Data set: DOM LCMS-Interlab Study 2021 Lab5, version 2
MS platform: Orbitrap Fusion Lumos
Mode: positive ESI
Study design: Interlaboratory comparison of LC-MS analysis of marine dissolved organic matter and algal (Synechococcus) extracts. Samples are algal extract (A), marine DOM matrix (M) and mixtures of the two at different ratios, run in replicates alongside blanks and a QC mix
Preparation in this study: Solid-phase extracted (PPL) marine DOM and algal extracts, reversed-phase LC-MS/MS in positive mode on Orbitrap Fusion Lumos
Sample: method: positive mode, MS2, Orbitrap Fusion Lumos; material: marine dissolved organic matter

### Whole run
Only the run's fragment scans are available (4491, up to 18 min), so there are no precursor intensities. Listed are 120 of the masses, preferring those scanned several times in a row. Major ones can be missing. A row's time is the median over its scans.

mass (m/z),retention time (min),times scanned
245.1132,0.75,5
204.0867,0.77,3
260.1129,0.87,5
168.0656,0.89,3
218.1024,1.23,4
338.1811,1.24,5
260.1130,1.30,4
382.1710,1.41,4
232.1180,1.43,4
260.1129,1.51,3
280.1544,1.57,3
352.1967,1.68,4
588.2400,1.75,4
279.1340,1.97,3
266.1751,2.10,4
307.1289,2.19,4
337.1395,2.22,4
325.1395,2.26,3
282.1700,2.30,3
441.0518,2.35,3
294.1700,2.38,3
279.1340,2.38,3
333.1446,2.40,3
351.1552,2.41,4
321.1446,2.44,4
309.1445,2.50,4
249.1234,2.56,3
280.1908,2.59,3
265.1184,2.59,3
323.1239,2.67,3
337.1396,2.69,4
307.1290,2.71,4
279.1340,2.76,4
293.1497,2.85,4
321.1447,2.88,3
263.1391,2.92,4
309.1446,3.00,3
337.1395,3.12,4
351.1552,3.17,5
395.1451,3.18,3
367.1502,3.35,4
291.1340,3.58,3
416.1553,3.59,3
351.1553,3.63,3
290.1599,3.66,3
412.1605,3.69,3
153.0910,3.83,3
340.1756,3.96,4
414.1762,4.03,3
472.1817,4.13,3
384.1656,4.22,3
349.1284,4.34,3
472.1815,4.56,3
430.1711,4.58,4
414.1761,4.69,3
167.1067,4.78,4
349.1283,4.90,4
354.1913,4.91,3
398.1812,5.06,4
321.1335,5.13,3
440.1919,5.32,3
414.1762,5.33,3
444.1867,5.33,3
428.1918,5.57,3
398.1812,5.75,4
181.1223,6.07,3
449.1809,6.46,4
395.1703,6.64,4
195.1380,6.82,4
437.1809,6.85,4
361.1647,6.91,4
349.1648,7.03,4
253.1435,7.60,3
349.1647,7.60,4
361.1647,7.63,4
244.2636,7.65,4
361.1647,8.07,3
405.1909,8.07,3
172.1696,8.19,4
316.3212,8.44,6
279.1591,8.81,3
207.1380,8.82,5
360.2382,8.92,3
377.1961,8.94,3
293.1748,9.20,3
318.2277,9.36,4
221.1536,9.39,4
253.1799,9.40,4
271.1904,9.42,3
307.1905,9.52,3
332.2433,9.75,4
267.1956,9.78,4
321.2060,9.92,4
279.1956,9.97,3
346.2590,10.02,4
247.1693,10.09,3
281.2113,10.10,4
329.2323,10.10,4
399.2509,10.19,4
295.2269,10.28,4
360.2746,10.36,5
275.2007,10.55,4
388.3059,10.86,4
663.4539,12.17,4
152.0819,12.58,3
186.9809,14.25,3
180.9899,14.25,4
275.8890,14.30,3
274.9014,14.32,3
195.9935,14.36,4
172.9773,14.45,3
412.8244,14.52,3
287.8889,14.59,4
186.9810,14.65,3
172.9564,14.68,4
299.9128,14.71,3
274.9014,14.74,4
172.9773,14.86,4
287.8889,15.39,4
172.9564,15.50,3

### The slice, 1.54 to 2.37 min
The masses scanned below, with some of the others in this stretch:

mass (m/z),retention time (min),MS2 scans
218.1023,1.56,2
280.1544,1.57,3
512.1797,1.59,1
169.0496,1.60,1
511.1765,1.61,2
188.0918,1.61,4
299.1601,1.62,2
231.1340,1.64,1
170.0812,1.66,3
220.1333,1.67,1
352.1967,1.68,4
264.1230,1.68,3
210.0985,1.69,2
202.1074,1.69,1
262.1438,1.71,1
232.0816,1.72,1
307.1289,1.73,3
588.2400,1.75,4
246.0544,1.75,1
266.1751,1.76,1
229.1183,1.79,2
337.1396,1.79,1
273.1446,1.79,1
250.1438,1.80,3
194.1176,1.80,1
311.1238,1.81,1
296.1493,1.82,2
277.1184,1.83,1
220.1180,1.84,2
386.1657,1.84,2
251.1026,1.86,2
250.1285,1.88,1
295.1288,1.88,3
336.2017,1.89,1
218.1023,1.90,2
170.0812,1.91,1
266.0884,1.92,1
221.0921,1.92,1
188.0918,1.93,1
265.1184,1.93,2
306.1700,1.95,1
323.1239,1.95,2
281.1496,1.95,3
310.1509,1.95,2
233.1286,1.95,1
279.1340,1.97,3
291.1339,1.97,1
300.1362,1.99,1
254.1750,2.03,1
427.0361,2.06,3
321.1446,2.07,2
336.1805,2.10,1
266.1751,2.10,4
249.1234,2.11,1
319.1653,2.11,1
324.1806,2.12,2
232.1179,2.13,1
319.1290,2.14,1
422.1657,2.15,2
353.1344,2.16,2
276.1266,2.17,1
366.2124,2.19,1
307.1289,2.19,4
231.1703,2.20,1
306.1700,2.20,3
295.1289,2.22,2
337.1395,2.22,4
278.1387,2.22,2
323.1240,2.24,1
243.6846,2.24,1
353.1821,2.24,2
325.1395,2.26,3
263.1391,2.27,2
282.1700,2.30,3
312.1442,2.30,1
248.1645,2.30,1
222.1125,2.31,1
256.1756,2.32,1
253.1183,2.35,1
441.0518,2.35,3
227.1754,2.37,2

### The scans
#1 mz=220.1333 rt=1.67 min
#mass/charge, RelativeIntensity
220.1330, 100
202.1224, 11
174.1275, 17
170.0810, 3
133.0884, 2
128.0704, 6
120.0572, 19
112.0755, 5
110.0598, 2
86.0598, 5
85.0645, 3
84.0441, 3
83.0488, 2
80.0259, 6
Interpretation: The ion is C13H18NO2+. Confidence 0.99.
Fragment ions: 220.1330 precursor; 202.1224 C13H16NO+ (loss of H2O); 174.1275 C12H16N+ (loss of CH2O2); 128.0704 C6H10NO2+ (loss of C7H8); 120.0572 C8H8O+•; 112.0755 C6H10NO+ (loss of C7H8O); 110.0598 C6H8NO+ (loss of C7H10O); 86.0598 C4H8NO+ (loss of C9H10O); 85.0645 C5H9O+ (loss of C8H9NO); 84.0441 C4H6NO+ (loss of C9H12O); 83.0488 C5H7O+ (loss of C8H11NO); 80.0259 C5H4O+•

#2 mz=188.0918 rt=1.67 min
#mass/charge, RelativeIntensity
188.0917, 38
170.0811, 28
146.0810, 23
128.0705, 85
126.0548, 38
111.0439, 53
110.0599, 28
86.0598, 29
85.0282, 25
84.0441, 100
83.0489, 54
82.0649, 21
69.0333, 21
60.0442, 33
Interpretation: The ion is C8H14NO4+. Confidence 1.00.
Fragment ions: 188.0917 precursor; 170.0811 C8H12NO3+ (loss of H2O); 146.0810 C6H12NO3+ (loss of C2H2O); 128.0705 C6H10NO2+ (loss of C2H4O2); 126.0548 C6H8NO2+ (loss of C2H6O2); 111.0439 C6H7O2+ (loss of C2H7NO2); 110.0599 C6H8NO+ (loss of C2H6O3); 86.0598 C4H8NO+ (loss of C4H6O3); 85.0282 C4H5O2+ (loss of C4H9NO2); 84.0441 C4H6NO+ (loss of C4H8O3); 83.0489 C5H7O+ (loss of C3H7NO3); 82.0649 C5H8N+ (loss of C3H6O4); 69.0333 C4H5O+ (loss of C4H9NO3); 60.0442 C2H6NO+ (loss of C6H8O3)

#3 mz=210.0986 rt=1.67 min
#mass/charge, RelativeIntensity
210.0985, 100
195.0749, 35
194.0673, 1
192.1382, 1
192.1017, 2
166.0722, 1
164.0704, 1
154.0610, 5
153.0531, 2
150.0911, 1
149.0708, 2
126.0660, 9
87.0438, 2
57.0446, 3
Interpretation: Likely formula C8H11N5O2 ([M+H]+, ion C8H12N5O2+). Confidence 0.94. Class: Imidazopyrimidines.
Fragment ions: 210.0985 precursor; 195.0749 C7H9N5O2+•; 166.0722 C6H8N5O+ (loss of C2H4O); 154.0610 C6H8N3O2+ (loss of C2H4N2); 126.0660 C5H8N3O+ (loss of C3H4N2O); 87.0438 C4H7O2+ (loss of C4H5N5); 57.0446 C2H5N2+ (loss of C6H7N3O2)
Chance of each structure for C8H11N5O2 [M+H]+: 8-hydroxy-6-imino-1,3,9-trimethylpurin-2-one, Cn1c(=N)c2nc(O)n(C)c2n(C)c1=O, p=0.08; 2-amino-6-methoxy-7,9-dimethylpurin-8-one, COc1nc(N)nc2c1n(C)c(=O)n2C, p=0.06; 8-Aminocaffeine, Cn1c(=O)c2c(nc(N)n2C)n(C)c1=O, p=0.04; Cn1c(=O)c2c(nc(O)n2C)n(C)c1=N (in silico), p=0.03; other, p=0.79

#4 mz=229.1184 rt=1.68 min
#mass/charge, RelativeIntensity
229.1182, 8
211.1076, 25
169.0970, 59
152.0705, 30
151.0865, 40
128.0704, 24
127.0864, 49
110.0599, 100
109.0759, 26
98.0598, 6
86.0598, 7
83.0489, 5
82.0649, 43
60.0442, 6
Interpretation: The ion is C10H17N2O4+. Confidence 1.00.
Fragment ions: 229.1182 precursor; 211.1076 C10H15N2O3+ (loss of H2O); 169.0970 C8H13N2O2+ (loss of C2H4O2); 152.0705 C8H10NO2+ (loss of C2H7NO2); 151.0865 C8H11N2O+ (loss of C2H6O3); 128.0704 C6H10NO2+ (loss of C4H7NO2); 127.0864 C6H11N2O+ (loss of C4H6O3); 110.0599 C6H8NO+ (loss of C4H9NO3); 109.0759 C6H9N2+ (loss of C4H8O4); 98.0598 C5H8NO+ (loss of C5H9NO3); 86.0598 C4H8NO+ (loss of C6H9NO3); 83.0489 C5H7O+ (loss of C5H10N2O3); 82.0649 C5H8N+ (loss of C5H9NO4); 60.0442 C2H6NO+ (loss of C8H11NO3)
Chance of each structure for C10H18N2O5 [M+H-H2O]+: CC(=O)NC1C(O)OC(C)C(O)C1NC(C)=O, p=0.05; 2,4-diacetamido-2,4,6-trideoxy-altrose, CC(=O)NC1C(C)OC(O)C(NC(C)=O)C1O, p=0.05; other, p=0.90

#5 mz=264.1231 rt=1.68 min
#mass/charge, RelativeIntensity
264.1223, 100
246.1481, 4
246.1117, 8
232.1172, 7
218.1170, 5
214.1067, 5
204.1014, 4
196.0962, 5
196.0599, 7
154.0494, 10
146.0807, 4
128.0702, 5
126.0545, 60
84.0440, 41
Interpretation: The ion is C14H18NO4+. Confidence 1.00.
Fragment ions: 264.1223 precursor; 246.1117 C14H16NO3+ (loss of H2O); 218.1170 C13H16NO2+ (loss of CH2O2); 214.1067 C10H16NO4+ (loss of C4H2); 204.1014 C12H14NO2+ (loss of C2H4O2); 196.0962 C10H14NO3+ (loss of C4H4O); 196.0599 C9H10NO4+ (loss of C5H8); 154.0494 C7H8NO3+ (loss of C7H10O); 146.0807 C6H12NO3+ (loss of C8H6O); 128.0702 C6H10NO2+ (loss of C8H8O2); 126.0545 C6H8NO2+ (loss of C8H10O2); 84.0440 C4H6NO+ (loss of C10H12O3)

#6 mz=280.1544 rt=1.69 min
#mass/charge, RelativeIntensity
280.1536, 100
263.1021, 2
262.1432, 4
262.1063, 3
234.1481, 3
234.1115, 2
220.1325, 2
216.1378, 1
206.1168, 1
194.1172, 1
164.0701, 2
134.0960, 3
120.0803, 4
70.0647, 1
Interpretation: The ion is C15H22NO4+. Confidence 0.99.
Fragment ions: 280.1536 precursor; 262.1432 C15H20NO3+ (loss of H2O); 234.1481 C14H20NO2+ (loss of CH2O2); 234.1115 C13H16NO3+ (loss of C2H6O); 220.1325 C13H18NO2+ (loss of C2H4O2); 216.1378 C14H18NO+ (loss of CH2O2 + H2O); 206.1168 C12H16NO2+ (loss of C3H6O2); 194.1172 C11H16NO2+ (loss of C4H6O2); 164.0701 C9H10NO2+ (loss of C6H12O2); 134.0960 C9H12N+ (loss of C6H10O4); 120.0803 C8H10N+ (loss of C7H12O4); 70.0647 C4H8N+

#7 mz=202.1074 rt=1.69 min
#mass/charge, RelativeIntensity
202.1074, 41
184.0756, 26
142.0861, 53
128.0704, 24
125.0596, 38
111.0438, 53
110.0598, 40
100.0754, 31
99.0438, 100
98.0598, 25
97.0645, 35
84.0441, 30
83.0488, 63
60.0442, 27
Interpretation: The ion is C9H16NO4+. Confidence 1.00.
Fragment ions: 202.1074 precursor; 142.0861 C7H12NO2+ (loss of C2H4O2); 128.0704 C6H10NO2+ (loss of C3H6O2); 125.0596 C7H9O2+ (loss of C2H7NO2); 111.0438 C6H7O2+ (loss of C3H9NO2); 110.0598 C6H8NO+ (loss of C3H8O3); 100.0754 C5H10NO+ (loss of C4H6O3); 99.0438 C5H7O2+ (loss of C4H9NO2); 98.0598 C5H8NO+ (loss of C4H8O3); 97.0645 C6H9O+ (loss of C3H7NO3); 84.0441 C4H6NO+ (loss of C5H10O3); 83.0488 C5H7O+ (loss of C4H9NO3); 60.0442 C2H6NO+ (loss of C7H10O3)

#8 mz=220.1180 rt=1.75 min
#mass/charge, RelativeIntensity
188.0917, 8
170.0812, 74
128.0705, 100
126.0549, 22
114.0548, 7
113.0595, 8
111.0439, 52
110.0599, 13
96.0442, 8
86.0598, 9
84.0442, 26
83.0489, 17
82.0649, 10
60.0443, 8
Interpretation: Likely formula C9H17NO5 ([M+H]+, ion C9H18NO5+). Confidence 0.96. Class: Organooxygen compounds.
Fragment ions: 188.0917 C8H14NO4+ (loss of CH4O); 170.0812 C8H12NO3+; 128.0705 C6H10NO2+ (loss of C3H8O3); 126.0549 C6H8NO2+; 114.0548 C5H8NO2+ (loss of C4H10O3); 113.0595 C6H9O2+ (loss of C3H9NO3); 111.0439 C6H7O2+; 110.0599 C6H8NO+; 96.0442 C5H6NO+; 86.0598 C4H8NO+ (loss of C5H10O4); 84.0442 C4H6NO+ (loss of C5H12O4); 83.0489 C5H7O+ (loss of C4H11NO4); 82.0649 C5H8N+ (loss of C4H10O5); 60.0443 C2H6NO+ (loss of C7H12O4)

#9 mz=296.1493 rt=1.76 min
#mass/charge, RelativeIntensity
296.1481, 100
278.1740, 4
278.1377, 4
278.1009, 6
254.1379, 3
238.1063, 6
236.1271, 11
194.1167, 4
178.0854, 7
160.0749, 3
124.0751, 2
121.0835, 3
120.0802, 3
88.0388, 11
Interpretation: The ion is C15H22NO5+. Confidence 0.99.
Fragment ions: 296.1481 precursor; 278.1377 C15H20NO4+ (loss of H2O); 254.1379 C13H20NO4+ (loss of C2H2O); 238.1063 C12H16NO4+ (loss of C3H6O); 236.1271 C13H18NO3+ (loss of C2H4O2); 194.1167 C11H16NO2+ (loss of C4H6O3); 178.0854 C10H12NO2+ (loss of C5H10O3); 160.0749 C10H10NO+ (loss of C5H12O4); 124.0751 C7H10NO+ (loss of C8H12O4); 120.0802 C8H10N+ (loss of C7H12O5); 88.0388 C3H6NO2+

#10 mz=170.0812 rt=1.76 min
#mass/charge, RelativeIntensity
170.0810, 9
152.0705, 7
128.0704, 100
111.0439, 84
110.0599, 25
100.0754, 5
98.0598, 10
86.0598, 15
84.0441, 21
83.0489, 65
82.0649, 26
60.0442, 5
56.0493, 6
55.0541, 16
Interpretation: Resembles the [M+H]+ spectrum of 2-Acetamidophenol (CC(=O)Nc1ccccc1O, m/z 152.0706); the precursor differs by +H2O. (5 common, 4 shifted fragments) Ion formula C8H12NO3+. Most simply water added: a hydrated form, or a less dehydrated ion of the same compound, position undetermined. The link is tentative.
Fragment ions: 170.0810 precursor; 152.0705 C8H10NO2+ (loss of H2O); 128.0704 C6H10NO2+ (loss of C2H2O); 111.0439 C6H7O2+ (loss of C2H5NO); 110.0599 C6H8NO+ (loss of C2H4O2); 100.0754 C5H10NO+ (loss of C3H2O2); 98.0598 C5H8NO+ (loss of C3H4O2); 83.0489 C5H7O+ (loss of C3H5NO2); 82.0649 C5H8N+ (loss of C3H4O3); 55.0541 C4H7+ (loss of C4H5NO3)

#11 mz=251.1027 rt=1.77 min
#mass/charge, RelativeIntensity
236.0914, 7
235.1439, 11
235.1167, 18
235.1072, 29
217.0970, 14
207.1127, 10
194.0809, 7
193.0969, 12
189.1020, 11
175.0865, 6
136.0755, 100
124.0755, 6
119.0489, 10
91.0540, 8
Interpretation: The ion is C12H15N2O4+. Confidence 0.98. Class: Carboxylic acids and derivatives.
Fragment ions: 207.1127 C11H15N2O2+ (loss of CO2); 194.0809 C10H12NO3+ (loss of C2H3NO); 193.0969 C10H13N2O2+ (loss of C2H2O2); 189.1020 C11H13N2O+ (loss of CH2O3); 175.0865 C10H11N2O+ (loss of C2H4O3); 136.0755 C8H10NO+ (loss of C4H5NO3); 124.0755 C7H10NO+ (loss of C5H5NO3); 119.0489 C8H7O+ (loss of C4H8N2O3); 91.0540 C7H7+ (loss of C5H8N2O4)

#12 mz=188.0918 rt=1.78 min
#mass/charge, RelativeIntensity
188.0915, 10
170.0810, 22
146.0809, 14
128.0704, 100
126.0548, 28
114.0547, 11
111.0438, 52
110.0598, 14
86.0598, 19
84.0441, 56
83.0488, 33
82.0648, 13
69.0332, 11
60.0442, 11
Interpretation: The ion is C8H14NO4+. Confidence 1.00. Class: Organooxygen compounds. Possibly formed in the source.
Fragment ions: 188.0915 precursor; 170.0810 C8H12NO3+ (loss of H2O); 146.0809 C6H12NO3+ (loss of C2H2O); 128.0704 C6H10NO2+ (loss of C2H4O2); 126.0548 C6H8NO2+ (loss of C2H6O2); 114.0547 C5H8NO2+ (loss of C3H6O2); 111.0438 C6H7O2+ (loss of C2H7NO2); 110.0598 C6H8NO+ (loss of C2H6O3); 86.0598 C4H8NO+ (loss of C4H6O3); 84.0441 C4H6NO+ (loss of C4H8O3); 83.0488 C5H7O+ (loss of C3H7NO3); 82.0648 C5H8N+ (loss of C3H6O4); 69.0332 C4H5O+ (loss of C4H9NO3); 60.0442 C2H6NO+ (loss of C6H8O3)

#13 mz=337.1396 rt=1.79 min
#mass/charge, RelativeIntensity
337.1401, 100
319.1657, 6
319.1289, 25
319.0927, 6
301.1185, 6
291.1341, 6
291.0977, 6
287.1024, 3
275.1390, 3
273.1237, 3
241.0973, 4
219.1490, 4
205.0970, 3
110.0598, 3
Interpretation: Likely formula C16H20N2O6 ([M+H]+, ion C16H21N2O6+). Confidence 0.83.
Fragment ions: 337.1401 precursor; 319.1289 C16H19N2O5+ (loss of H2O); 301.1185 C16H17N2O4+ (loss of 2 H2O); 291.1341 C15H19N2O4+ (loss of CH2O2); 291.0977 C14H15N2O5+ (loss of C2H6O); 287.1024 C15H15N2O4+; 275.1390 C15H19N2O3+ (loss of CH2O3); 273.1237 C15H17N2O3+ (loss of CH2O2 + H2O); 241.0973 C14H13N2O2+; 219.1490 C13H19N2O+ (loss of C3H2O5); 205.0970 C11H13N2O2+ (loss of C5H8O4); 110.0598 C6H8NO+

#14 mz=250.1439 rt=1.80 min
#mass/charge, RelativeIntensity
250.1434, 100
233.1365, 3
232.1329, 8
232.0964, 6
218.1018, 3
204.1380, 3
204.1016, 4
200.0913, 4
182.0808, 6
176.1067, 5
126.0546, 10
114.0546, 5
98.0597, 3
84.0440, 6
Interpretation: The ion is C14H20NO3+. Confidence 1.00.
Fragment ions: 250.1434 precursor; 232.1329 C14H18NO2+ (loss of H2O); 204.1380 C13H18NO+ (loss of CH2O2); 204.1016 C12H14NO2+ (loss of C2H6O); 182.0808 C9H12NO3+ (loss of C5H8); 176.1067 C11H14NO+ (loss of C3H6O2); 126.0546 C6H8NO2+ (loss of C8H12O); 114.0546 C5H8NO2+ (loss of C9H12O); 98.0597 C5H8NO+ (loss of C9H12O2); 84.0440 C4H6NO+ (loss of C10H14O2)

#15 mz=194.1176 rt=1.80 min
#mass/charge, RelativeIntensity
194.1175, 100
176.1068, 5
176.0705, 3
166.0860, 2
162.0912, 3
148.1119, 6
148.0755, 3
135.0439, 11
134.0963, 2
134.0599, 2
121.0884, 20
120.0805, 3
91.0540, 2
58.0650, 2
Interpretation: The ion is C11H16NO2+. Confidence 0.98.
Fragment ions: 194.1175 precursor; 176.1068 C11H14NO+ (loss of H2O); 166.0860 C9H12NO2+ (loss of C2H4); 162.0912 C10H12NO+ (loss of CH4O); 148.1119 C10H14N+ (loss of CH2O2); 148.0755 C9H10NO+ (loss of C2H6O); 135.0439 C8H7O2+ (loss of C3H9N); 134.0963 C9H12N+ (loss of C2H4O2); 134.0599 C8H8NO+ (loss of C3H8O); 121.0884 C8H11N+•; 120.0805 C8H10N+ (loss of C3H6O2); 91.0540 C7H7+ (loss of C4H9NO2); 58.0650 C3H8N+ (loss of C8H8O2)

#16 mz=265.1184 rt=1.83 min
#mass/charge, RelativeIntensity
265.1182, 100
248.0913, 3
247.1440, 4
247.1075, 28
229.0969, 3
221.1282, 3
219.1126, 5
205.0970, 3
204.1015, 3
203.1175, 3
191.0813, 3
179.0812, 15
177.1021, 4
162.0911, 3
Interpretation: The ion is C13H17N2O4+. Confidence 0.99.
Fragment ions: 265.1182 precursor; 248.0913 C13H14NO4+ (loss of NH3); 247.1075 C13H15N2O3+ (loss of H2O); 229.0969 C13H13N2O2+ (loss of 2 H2O); 221.1282 C12H17N2O2+ (loss of CO2); 219.1126 C12H15N2O2+ (loss of CH2O2); 205.0970 C11H13N2O2+ (loss of C2H4O2); 204.1015 C12H14NO2+ (loss of CH3NO2); 203.1175 C12H15N2O+ (loss of CH2O3); 191.0813 C10H11N2O2+ (loss of C3H6O2); 179.0812 C9H11N2O2+ (loss of C4H6O2); 177.1021 C10H13N2O+ (loss of C3H4O3); 162.0911 C10H12NO+ (loss of C3H5NO3)

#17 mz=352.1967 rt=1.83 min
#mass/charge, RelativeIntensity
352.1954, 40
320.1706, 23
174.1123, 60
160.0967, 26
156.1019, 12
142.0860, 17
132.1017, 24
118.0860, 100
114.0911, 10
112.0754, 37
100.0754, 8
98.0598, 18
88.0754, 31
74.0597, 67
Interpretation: Likely formula C15H29NO8 ([M+H]+, ion C15H30NO8+). Confidence 0.97.
Fragment ions: 352.1954 precursor; 320.1706 C14H26NO7+ (loss of CH4O); 174.1123 C8H16NO3+ (loss of C7H14O5); 160.0967 C7H14NO3+ (loss of C8H16O5); 156.1019 C8H14NO2+ (loss of C7H16O6); 142.0860 C7H12NO2+; 132.1017 C6H14NO2+; 118.0860 C5H12NO2+; 114.0911 C6H12NO+; 112.0754 C6H10NO+; 100.0754 C5H10NO+; 98.0598 C5H8NO+; 88.0754 C4H10NO+; 74.0597 C3H8NO+

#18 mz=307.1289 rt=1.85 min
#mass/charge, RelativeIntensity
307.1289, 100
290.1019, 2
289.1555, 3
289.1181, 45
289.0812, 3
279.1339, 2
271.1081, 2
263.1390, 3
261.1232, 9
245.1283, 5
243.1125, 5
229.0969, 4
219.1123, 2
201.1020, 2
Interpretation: The ion is C15H19N2O5+. Confidence 1.00.
Fragment ions: 307.1289 precursor; 289.1181 C15H17N2O4+ (loss of H2O); 279.1339 C14H19N2O4+ (loss of CO); 271.1081 C15H15N2O3+ (loss of 2 H2O); 263.1390 C14H19N2O3+ (loss of CO2); 261.1232 C14H17N2O3+ (loss of CH2O2); 245.1283 C14H17N2O2+ (loss of CH2O3); 243.1125 C14H15N2O2+ (loss of CH2O2 + H2O); 229.0969 C13H13N2O2+ (loss of C2H6O3)

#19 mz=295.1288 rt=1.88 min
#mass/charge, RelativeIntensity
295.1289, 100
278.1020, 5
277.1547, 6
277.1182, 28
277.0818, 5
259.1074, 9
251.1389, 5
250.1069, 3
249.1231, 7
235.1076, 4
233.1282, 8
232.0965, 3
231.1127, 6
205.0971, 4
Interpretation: The ion is C14H19N2O5+. Confidence 1.00.
Fragment ions: 295.1289 precursor; 278.1020 C14H16NO5+ (loss of NH3); 277.1182 C14H17N2O4+ (loss of H2O); 259.1074 C14H15N2O3+ (loss of 2 H2O); 251.1389 C13H19N2O3+ (loss of CO2); 250.1069 C13H16NO4+ (loss of CH3NO); 249.1231 C13H17N2O3+ (loss of CH2O2); 235.1076 C12H15N2O3+ (loss of C2H4O2); 233.1282 C13H17N2O2+ (loss of CH2O3); 232.0965 C13H14NO3+ (loss of CH5NO2); 231.1127 C13H15N2O2+ (loss of CH2O2 + H2O); 205.0971 C11H13N2O2+ (loss of C3H6O3)

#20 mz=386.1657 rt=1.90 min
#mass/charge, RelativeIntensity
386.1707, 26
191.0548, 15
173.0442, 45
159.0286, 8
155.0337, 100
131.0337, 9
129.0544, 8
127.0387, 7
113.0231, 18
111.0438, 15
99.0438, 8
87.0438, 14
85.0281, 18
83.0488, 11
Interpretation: Likely formula C14H24O11 ([M+NH4]+, ion C14H28NO11+). Confidence 0.98. Class: Organooxygen compounds.
Fragment ions: 191.0548 C7H11O6+ (loss of C7H17NO5); 173.0442 C7H9O5+; 159.0286 C6H7O5+; 155.0337 C7H7O4+; 131.0337 C5H7O4+; 129.0544 C6H9O3+; 127.0387 C6H7O3+; 113.0231 C5H5O3+; 111.0438 C6H7O2+; 99.0438 C5H7O2+; 87.0438 C4H7O2+; 85.0281 C4H5O2+; 83.0488 C5H7O+

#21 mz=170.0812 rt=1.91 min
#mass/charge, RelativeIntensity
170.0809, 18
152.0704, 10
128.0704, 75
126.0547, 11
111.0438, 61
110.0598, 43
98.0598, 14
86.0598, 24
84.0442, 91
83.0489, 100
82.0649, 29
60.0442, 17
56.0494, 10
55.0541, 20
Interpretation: The ion is C8H12NO3+. Confidence 1.00.
Fragment ions: 170.0809 precursor; 152.0704 C8H10NO2+ (loss of H2O); 128.0704 C6H10NO2+ (loss of C2H2O); 126.0547 C6H8NO2+ (loss of C2H4O); 111.0438 C6H7O2+ (loss of C2H5NO); 110.0598 C6H8NO+ (loss of C2H4O2); 98.0598 C5H8NO+ (loss of C3H4O2); 86.0598 C4H8NO+ (loss of C4H4O2); 84.0442 C4H6NO+ (loss of C4H6O2); 83.0489 C5H7O+ (loss of C3H5NO2); 82.0649 C5H8N+ (loss of C3H4O3); 60.0442 C2H6NO+ (loss of C6H6O2); 56.0494 C3H6N+ (loss of C5H6O3); 55.0541 C4H7+ (loss of C4H5NO3)

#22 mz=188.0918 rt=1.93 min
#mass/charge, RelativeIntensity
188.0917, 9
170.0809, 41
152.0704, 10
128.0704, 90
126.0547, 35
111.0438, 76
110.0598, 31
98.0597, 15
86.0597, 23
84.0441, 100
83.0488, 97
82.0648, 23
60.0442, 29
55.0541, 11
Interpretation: The ion is C8H14NO4+. Possibly formed in the source. Confidence 1.00.
Fragment ions: 188.0917 precursor; 170.0809 C8H12NO3+ (loss of H2O); 152.0704 C8H10NO2+ (loss of 2 H2O); 128.0704 C6H10NO2+ (loss of C2H4O2); 126.0547 C6H8NO2+ (loss of C2H6O2); 111.0438 C6H7O2+ (loss of C2H7NO2); 110.0598 C6H8NO+ (loss of C2H6O3); 98.0597 C5H8NO+ (loss of C3H6O3); 86.0597 C4H8NO+ (loss of C4H6O3); 84.0441 C4H6NO+ (loss of C4H8O3); 83.0488 C5H7O+ (loss of C3H7NO3); 82.0648 C5H8N+ (loss of C3H6O4); 60.0442 C2H6NO+ (loss of C6H8O3); 55.0541 C4H7+ (loss of C4H7NO4)

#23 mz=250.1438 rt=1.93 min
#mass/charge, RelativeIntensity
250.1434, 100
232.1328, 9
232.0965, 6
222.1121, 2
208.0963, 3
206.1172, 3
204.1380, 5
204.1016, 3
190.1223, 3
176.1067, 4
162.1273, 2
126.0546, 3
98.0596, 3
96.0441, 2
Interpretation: The ion is C14H20NO3+. Confidence 1.00.
Fragment ions: 250.1434 precursor; 232.1328 C14H18NO2+ (loss of H2O); 222.1121 C12H16NO3+ (loss of C2H4); 208.0963 C11H14NO3+ (loss of C3H6); 206.1172 C12H16NO2+ (loss of C2H4O); 204.1380 C13H18NO+ (loss of CH2O2); 204.1016 C12H14NO2+ (loss of C2H6O); 190.1223 C12H16NO+ (loss of C2H4O2); 176.1067 C11H14NO+ (loss of C3H6O2); 162.1273 C11H16N+ (loss of C3H4O3); 126.0546 C6H8NO2+ (loss of C8H12O); 98.0596 C5H8NO+ (loss of C9H12O2); 96.0441 C5H6NO+ (loss of C9H14O2)

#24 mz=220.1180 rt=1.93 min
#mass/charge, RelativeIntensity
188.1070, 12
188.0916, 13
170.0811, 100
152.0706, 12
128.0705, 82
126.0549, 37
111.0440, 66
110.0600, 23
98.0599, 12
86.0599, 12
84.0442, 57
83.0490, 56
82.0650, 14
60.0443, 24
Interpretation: Likely formula C9H17NO5 ([M+H]+, ion C9H18NO5+). Confidence 0.96. Class: Organooxygen compounds.
Fragment ions: 188.0916 C8H14NO4+ (loss of CH4O); 170.0811 C8H12NO3+; 152.0706 C8H10NO2+; 128.0705 C6H10NO2+ (loss of C3H8O3); 126.0549 C6H8NO2+; 111.0440 C6H7O2+; 110.0600 C6H8NO+; 98.0599 C5H8NO+ (loss of C4H10O4); 86.0599 C4H8NO+ (loss of C5H10O4); 84.0442 C4H6NO+ (loss of C5H12O4); 83.0490 C5H7O+ (loss of C4H11NO4); 82.0650 C5H8N+ (loss of C4H10O5); 60.0443 C2H6NO+ (loss of C7H12O4)

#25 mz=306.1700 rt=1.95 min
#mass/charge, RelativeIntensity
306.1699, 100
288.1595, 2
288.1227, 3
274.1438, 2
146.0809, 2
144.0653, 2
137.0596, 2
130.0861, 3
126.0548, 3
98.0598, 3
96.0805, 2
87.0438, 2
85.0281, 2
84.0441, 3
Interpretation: The ion is C17H24NO4+. Confidence 0.96.
Fragment ions: 306.1699 precursor; 288.1595 C17H22NO3+ (loss of H2O); 274.1438 C16H20NO3+ (loss of CH4O); 146.0809 C6H12NO3+ (loss of C11H12O); 144.0653 C6H10NO3+ (loss of C11H14O); 137.0596 C8H9O2+ (loss of C9H15NO2); 130.0861 C6H12NO2+ (loss of C11H12O2); 126.0548 C6H8NO2+ (loss of C11H16O2); 98.0598 C5H8NO+; 96.0805 C6H10N+; 87.0438 C4H7O2+; 85.0281 C4H5O2+; 84.0441 C4H6NO+

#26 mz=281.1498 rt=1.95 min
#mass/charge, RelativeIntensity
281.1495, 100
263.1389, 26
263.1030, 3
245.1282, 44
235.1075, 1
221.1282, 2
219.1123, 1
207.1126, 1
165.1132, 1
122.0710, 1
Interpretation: The ion is C14H21N2O4+. Confidence 0.99.
Fragment ions: 281.1495 precursor; 263.1389 C14H19N2O3+ (loss of H2O); 245.1282 C14H17N2O2+ (loss of 2 H2O)
Chance of each structure for C14H20N2O4 [M+H]+: NCCCC(NC(Cc1ccccc1)C(=O)O)C(=O)O, p=0.16; 2,5-bis(propylamino)terephthalic acid, CCCNc1cc(C(=O)O)c(NCCC)cc1C(=O)O, p=0.09; other, p=0.75

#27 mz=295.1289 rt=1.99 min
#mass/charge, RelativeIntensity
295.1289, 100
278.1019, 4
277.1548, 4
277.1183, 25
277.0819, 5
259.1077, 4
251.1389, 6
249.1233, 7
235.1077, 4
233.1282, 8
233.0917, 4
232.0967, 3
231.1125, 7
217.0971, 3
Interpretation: The ion is C14H19N2O5+. Confidence 1.00.
Fragment ions: 295.1289 precursor; 278.1019 C14H16NO5+ (loss of NH3); 277.1183 C14H17N2O4+ (loss of H2O); 259.1077 C14H15N2O3+ (loss of 2 H2O); 251.1389 C13H19N2O3+ (loss of CO2); 249.1233 C13H17N2O3+ (loss of CH2O2); 235.1077 C12H15N2O3+ (loss of C2H4O2); 233.1282 C13H17N2O2+ (loss of CH2O3); 233.0917 C12H13N2O3+ (loss of C2H6O2); 232.0967 C13H14NO3+ (loss of CH5NO2); 231.1125 C13H15N2O2+ (loss of CH2O2 + H2O); 217.0971 C12H13N2O2+ (loss of C2H6O3)

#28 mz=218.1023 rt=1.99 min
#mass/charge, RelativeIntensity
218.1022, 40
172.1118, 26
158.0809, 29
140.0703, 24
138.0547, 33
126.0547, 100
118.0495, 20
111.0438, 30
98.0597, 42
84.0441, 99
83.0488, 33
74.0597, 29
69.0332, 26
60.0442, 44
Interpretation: The ion is C9H16NO5+. Confidence 1.00.
Fragment ions: 218.1022 precursor; 158.0809 C7H12NO3+ (loss of C2H4O2); 140.0703 C7H10NO2+ (loss of C2H6O3); 138.0547 C7H8NO2+; 126.0547 C6H8NO2+ (loss of C3H8O3); 118.0495 C4H8NO3+ (loss of C5H8O2); 111.0438 C6H7O2+ (loss of C3H9NO3); 98.0597 C5H8NO+ (loss of C4H8O4); 84.0441 C4H6NO+ (loss of C5H10O4); 83.0488 C5H7O+ (loss of C4H9NO4); 74.0597 C3H8NO+ (loss of C6H8O4); 69.0332 C4H5O+ (loss of C5H11NO4); 60.0442 C2H6NO+ (loss of C7H10O4)

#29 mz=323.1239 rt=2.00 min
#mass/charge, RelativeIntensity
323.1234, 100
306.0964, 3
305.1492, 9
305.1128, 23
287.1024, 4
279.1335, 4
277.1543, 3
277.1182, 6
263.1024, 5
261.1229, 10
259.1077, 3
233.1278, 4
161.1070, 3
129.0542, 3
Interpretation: The ion is C15H19N2O6+. Confidence 0.99.
Fragment ions: 323.1234 precursor; 306.0964 C15H16NO6+ (loss of NH3); 305.1128 C15H17N2O5+ (loss of H2O); 287.1024 C15H15N2O4+ (loss of 2 H2O); 279.1335 C14H19N2O4+ (loss of CO2); 277.1182 C14H17N2O4+ (loss of CH2O2); 263.1024 C13H15N2O4+ (loss of C2H4O2); 261.1229 C14H17N2O3+ (loss of CH2O3); 259.1077 C14H15N2O3+ (loss of CH2O2 + H2O); 233.1278 C13H17N2O2+ (loss of C2H2O4); 161.1070 C10H13N2+ (loss of C5H6O6); 129.0542 C6H9O3+ (loss of C9H10N2O3)

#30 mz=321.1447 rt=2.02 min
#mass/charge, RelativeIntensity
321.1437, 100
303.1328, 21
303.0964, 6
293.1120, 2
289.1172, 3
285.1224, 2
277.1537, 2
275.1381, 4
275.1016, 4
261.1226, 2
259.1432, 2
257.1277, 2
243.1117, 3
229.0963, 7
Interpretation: The ion is C16H21N2O5+. Confidence 0.96.
Fragment ions: 321.1437 precursor; 303.1328 C16H19N2O4+ (loss of H2O); 293.1120 C14H17N2O5+ (loss of C2H4); 289.1172 C15H17N2O4+ (loss of CH4O); 285.1224 C16H17N2O3+ (loss of 2 H2O); 277.1537 C15H21N2O3+ (loss of CO2); 275.1381 C15H19N2O3+ (loss of CH2O2); 275.1016 C14H15N2O4+ (loss of C2H6O); 261.1226 C14H17N2O3+ (loss of C2H4O2); 259.1432 C15H19N2O2+ (loss of CH2O3); 257.1277 C15H17N2O2+ (loss of CH2O2 + H2O); 243.1117 C14H15N2O2+ (loss of C2H6O3); 229.0963 C13H13N2O2+ (loss of C3H8O3)

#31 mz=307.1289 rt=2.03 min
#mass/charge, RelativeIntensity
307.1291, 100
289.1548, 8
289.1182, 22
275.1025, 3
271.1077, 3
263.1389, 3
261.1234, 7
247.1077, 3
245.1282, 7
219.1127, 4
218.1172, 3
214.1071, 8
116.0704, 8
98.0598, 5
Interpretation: The ion is C15H19N2O5+. Confidence 0.99.
Fragment ions: 307.1291 precursor; 289.1182 C15H17N2O4+ (loss of H2O); 275.1025 C14H15N2O4+ (loss of CH4O); 271.1077 C15H15N2O3+ (loss of 2 H2O); 263.1389 C14H19N2O3+ (loss of CO2); 261.1234 C14H17N2O3+ (loss of CH2O2); 247.1077 C13H15N2O3+ (loss of C2H4O2); 245.1282 C14H17N2O2+ (loss of CH2O3); 219.1127 C12H15N2O2+ (loss of C3H4O3); 218.1172 C13H16NO2+ (loss of C2H3NO3); 214.1071 C10H16NO4+ (loss of C5H3NO); 116.0704 C5H10NO2+ (loss of C10H9NO3); 98.0598 C5H8NO+

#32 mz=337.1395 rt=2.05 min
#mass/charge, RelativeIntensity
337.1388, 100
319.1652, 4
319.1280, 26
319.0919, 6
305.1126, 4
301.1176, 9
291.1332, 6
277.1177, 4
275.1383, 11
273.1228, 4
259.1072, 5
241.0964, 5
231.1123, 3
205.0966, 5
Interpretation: Best ion formula, uncertain: C16H21N2O6+. Confidence 0.85.
Fragment ions: 337.1388 precursor; 319.1280 C16H19N2O5+ (loss of H2O); 305.1126 C15H17N2O5+ (loss of CH4O); 301.1176 C16H17N2O4+ (loss of 2 H2O); 291.1332 C15H19N2O4+ (loss of CH2O2); 277.1177 C14H17N2O4+ (loss of C2H4O2); 275.1383 C15H19N2O3+ (loss of CH2O3); 273.1228 C15H17N2O3+ (loss of CH2O2 + H2O); 259.1072 C14H15N2O3+ (loss of C2H6O3); 241.0964 C14H13N2O2+; 231.1123 C13H15N2O2+ (loss of C3H6O4); 205.0966 C11H13N2O2+ (loss of C5H8O4)

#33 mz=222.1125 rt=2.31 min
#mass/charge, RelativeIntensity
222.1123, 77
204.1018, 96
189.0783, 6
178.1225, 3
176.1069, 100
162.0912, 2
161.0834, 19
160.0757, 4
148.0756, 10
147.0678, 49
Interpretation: The ion is C12H16NO3+. Confidence 1.00.
Fragment ions: 222.1123 precursor; 204.1018 C12H14NO2+ (loss of H2O); 176.1069 C11H14NO+ (loss of CH2O2); 161.0834 C10H11NO+•; 160.0757 C10H10NO+ (loss of C2H6O2); 148.0756 C9H10NO+ (loss of C3H6O2); 147.0678 C9H9NO+•

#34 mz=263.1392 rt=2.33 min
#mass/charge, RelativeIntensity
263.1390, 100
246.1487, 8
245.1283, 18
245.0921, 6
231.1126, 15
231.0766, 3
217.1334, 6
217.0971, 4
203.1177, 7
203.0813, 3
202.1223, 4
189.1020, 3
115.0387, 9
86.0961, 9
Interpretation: The ion is C14H19N2O3+. Confidence 0.98.
Fragment ions: 263.1390 precursor; 245.1283 C14H17N2O2+ (loss of H2O); 231.1126 C13H15N2O2+ (loss of CH4O); 217.1334 C13H17N2O+ (loss of CH2O2); 217.0971 C12H13N2O2+ (loss of C2H6O); 203.1177 C12H15N2O+ (loss of C2H4O2); 203.0813 C11H11N2O2+ (loss of C3H8O); 202.1223 C13H16NO+ (loss of CH3NO2); 189.1020 C11H13N2O+ (loss of C3H6O2); 115.0387 C5H7O3+ (loss of C9H12N2); 86.0961 C5H12N+ (loss of C9H7NO3)

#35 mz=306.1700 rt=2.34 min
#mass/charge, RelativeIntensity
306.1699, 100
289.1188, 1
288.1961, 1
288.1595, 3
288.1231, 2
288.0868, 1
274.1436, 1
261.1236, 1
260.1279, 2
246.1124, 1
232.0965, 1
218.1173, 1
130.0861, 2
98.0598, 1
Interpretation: The ion is C17H24NO4+. Confidence 0.98.
Fragment ions: 306.1699 precursor; 288.1595 C17H22NO3+ (loss of H2O); 274.1436 C16H20NO3+ (loss of CH4O); 260.1279 C15H18NO3+ (loss of C2H6O); 246.1124 C14H16NO3+ (loss of C3H8O); 232.0965 C13H14NO3+ (loss of C4H10O); 218.1173 C13H16NO2+ (loss of C4H8O2); 130.0861 C6H12NO2+ (loss of C11H12O2); 98.0598 C5H8NO+

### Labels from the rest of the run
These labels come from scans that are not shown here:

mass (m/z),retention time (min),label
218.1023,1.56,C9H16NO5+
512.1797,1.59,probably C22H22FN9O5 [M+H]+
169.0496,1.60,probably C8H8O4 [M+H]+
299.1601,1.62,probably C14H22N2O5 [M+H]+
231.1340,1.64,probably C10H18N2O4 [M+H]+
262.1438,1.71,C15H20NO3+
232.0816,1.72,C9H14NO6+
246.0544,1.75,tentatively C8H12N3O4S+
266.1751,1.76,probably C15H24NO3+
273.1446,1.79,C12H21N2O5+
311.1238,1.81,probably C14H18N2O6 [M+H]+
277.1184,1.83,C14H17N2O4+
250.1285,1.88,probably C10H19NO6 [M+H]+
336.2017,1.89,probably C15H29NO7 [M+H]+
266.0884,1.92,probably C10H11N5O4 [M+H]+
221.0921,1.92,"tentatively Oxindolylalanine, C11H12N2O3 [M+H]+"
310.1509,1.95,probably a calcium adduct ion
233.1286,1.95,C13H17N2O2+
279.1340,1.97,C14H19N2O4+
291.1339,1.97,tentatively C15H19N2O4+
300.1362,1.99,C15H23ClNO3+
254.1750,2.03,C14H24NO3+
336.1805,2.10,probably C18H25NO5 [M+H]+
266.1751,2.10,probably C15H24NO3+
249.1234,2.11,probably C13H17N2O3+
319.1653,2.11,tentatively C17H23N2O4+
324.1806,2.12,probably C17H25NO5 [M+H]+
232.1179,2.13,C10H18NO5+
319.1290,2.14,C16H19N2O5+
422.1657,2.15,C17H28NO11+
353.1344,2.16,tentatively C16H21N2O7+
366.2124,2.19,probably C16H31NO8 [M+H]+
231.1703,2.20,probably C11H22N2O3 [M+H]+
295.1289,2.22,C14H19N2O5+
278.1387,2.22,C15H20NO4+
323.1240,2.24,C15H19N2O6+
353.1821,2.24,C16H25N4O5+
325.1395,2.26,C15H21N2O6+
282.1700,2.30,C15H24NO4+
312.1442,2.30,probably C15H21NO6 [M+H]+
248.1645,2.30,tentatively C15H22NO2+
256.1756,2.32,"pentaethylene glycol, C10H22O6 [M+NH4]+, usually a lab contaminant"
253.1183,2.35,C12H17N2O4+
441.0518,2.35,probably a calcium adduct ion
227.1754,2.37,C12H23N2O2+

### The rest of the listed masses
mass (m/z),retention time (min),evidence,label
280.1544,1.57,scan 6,C15H22NO4+
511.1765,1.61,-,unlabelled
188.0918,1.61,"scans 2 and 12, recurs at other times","C8H14NO4+ (perhaps background, or a peak's tail)"
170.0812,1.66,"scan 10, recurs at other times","C8H12NO3+ (perhaps background, or a peak's tail)"
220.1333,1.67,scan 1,C13H18NO2+
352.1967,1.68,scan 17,probably C15H29NO8 [M+H]+
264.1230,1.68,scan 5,C14H18NO4+
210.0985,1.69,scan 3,probably C8H11N5O2 [M+H]+
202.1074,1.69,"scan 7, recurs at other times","C9H16NO4+ (perhaps background, or a peak's tail)"
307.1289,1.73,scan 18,C15H19N2O5+
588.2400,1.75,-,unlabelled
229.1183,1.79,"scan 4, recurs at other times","C10H17N2O4+ (perhaps background, or a peak's tail)"
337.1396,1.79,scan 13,probably C16H20N2O6 [M+H]+
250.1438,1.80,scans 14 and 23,C14H20NO3+
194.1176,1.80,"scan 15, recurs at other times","C11H16NO2+ (perhaps background, or a peak's tail)"
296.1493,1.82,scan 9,C15H22NO5+
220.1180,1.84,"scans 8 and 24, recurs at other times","probably C9H17NO5 [M+H]+ (perhaps background, or a peak's tail)"
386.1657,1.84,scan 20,probably C14H24O11 [M+NH4]+
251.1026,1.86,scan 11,C12H15N2O4+
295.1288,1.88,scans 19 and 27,C14H19N2O5+
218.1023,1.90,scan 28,C9H16NO5+
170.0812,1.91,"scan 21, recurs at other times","C8H12NO3+ (perhaps background, or a peak's tail)"
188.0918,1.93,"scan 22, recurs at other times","C8H14NO4+ (perhaps background, or a peak's tail)"
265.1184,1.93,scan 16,C13H17N2O4+
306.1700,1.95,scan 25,C17H24NO4+
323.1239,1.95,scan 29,C15H19N2O6+
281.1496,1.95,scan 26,C14H21N2O4+
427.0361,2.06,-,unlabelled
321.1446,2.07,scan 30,C16H21N2O5+
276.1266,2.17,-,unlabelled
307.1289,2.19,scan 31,C15H19N2O5+
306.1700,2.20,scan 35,C17H24NO4+
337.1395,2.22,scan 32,tentatively C16H21N2O6+
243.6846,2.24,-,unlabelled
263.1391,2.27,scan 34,C14H19N2O3+
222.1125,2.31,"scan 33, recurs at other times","C12H16NO3+ (perhaps background, or a peak's tail)"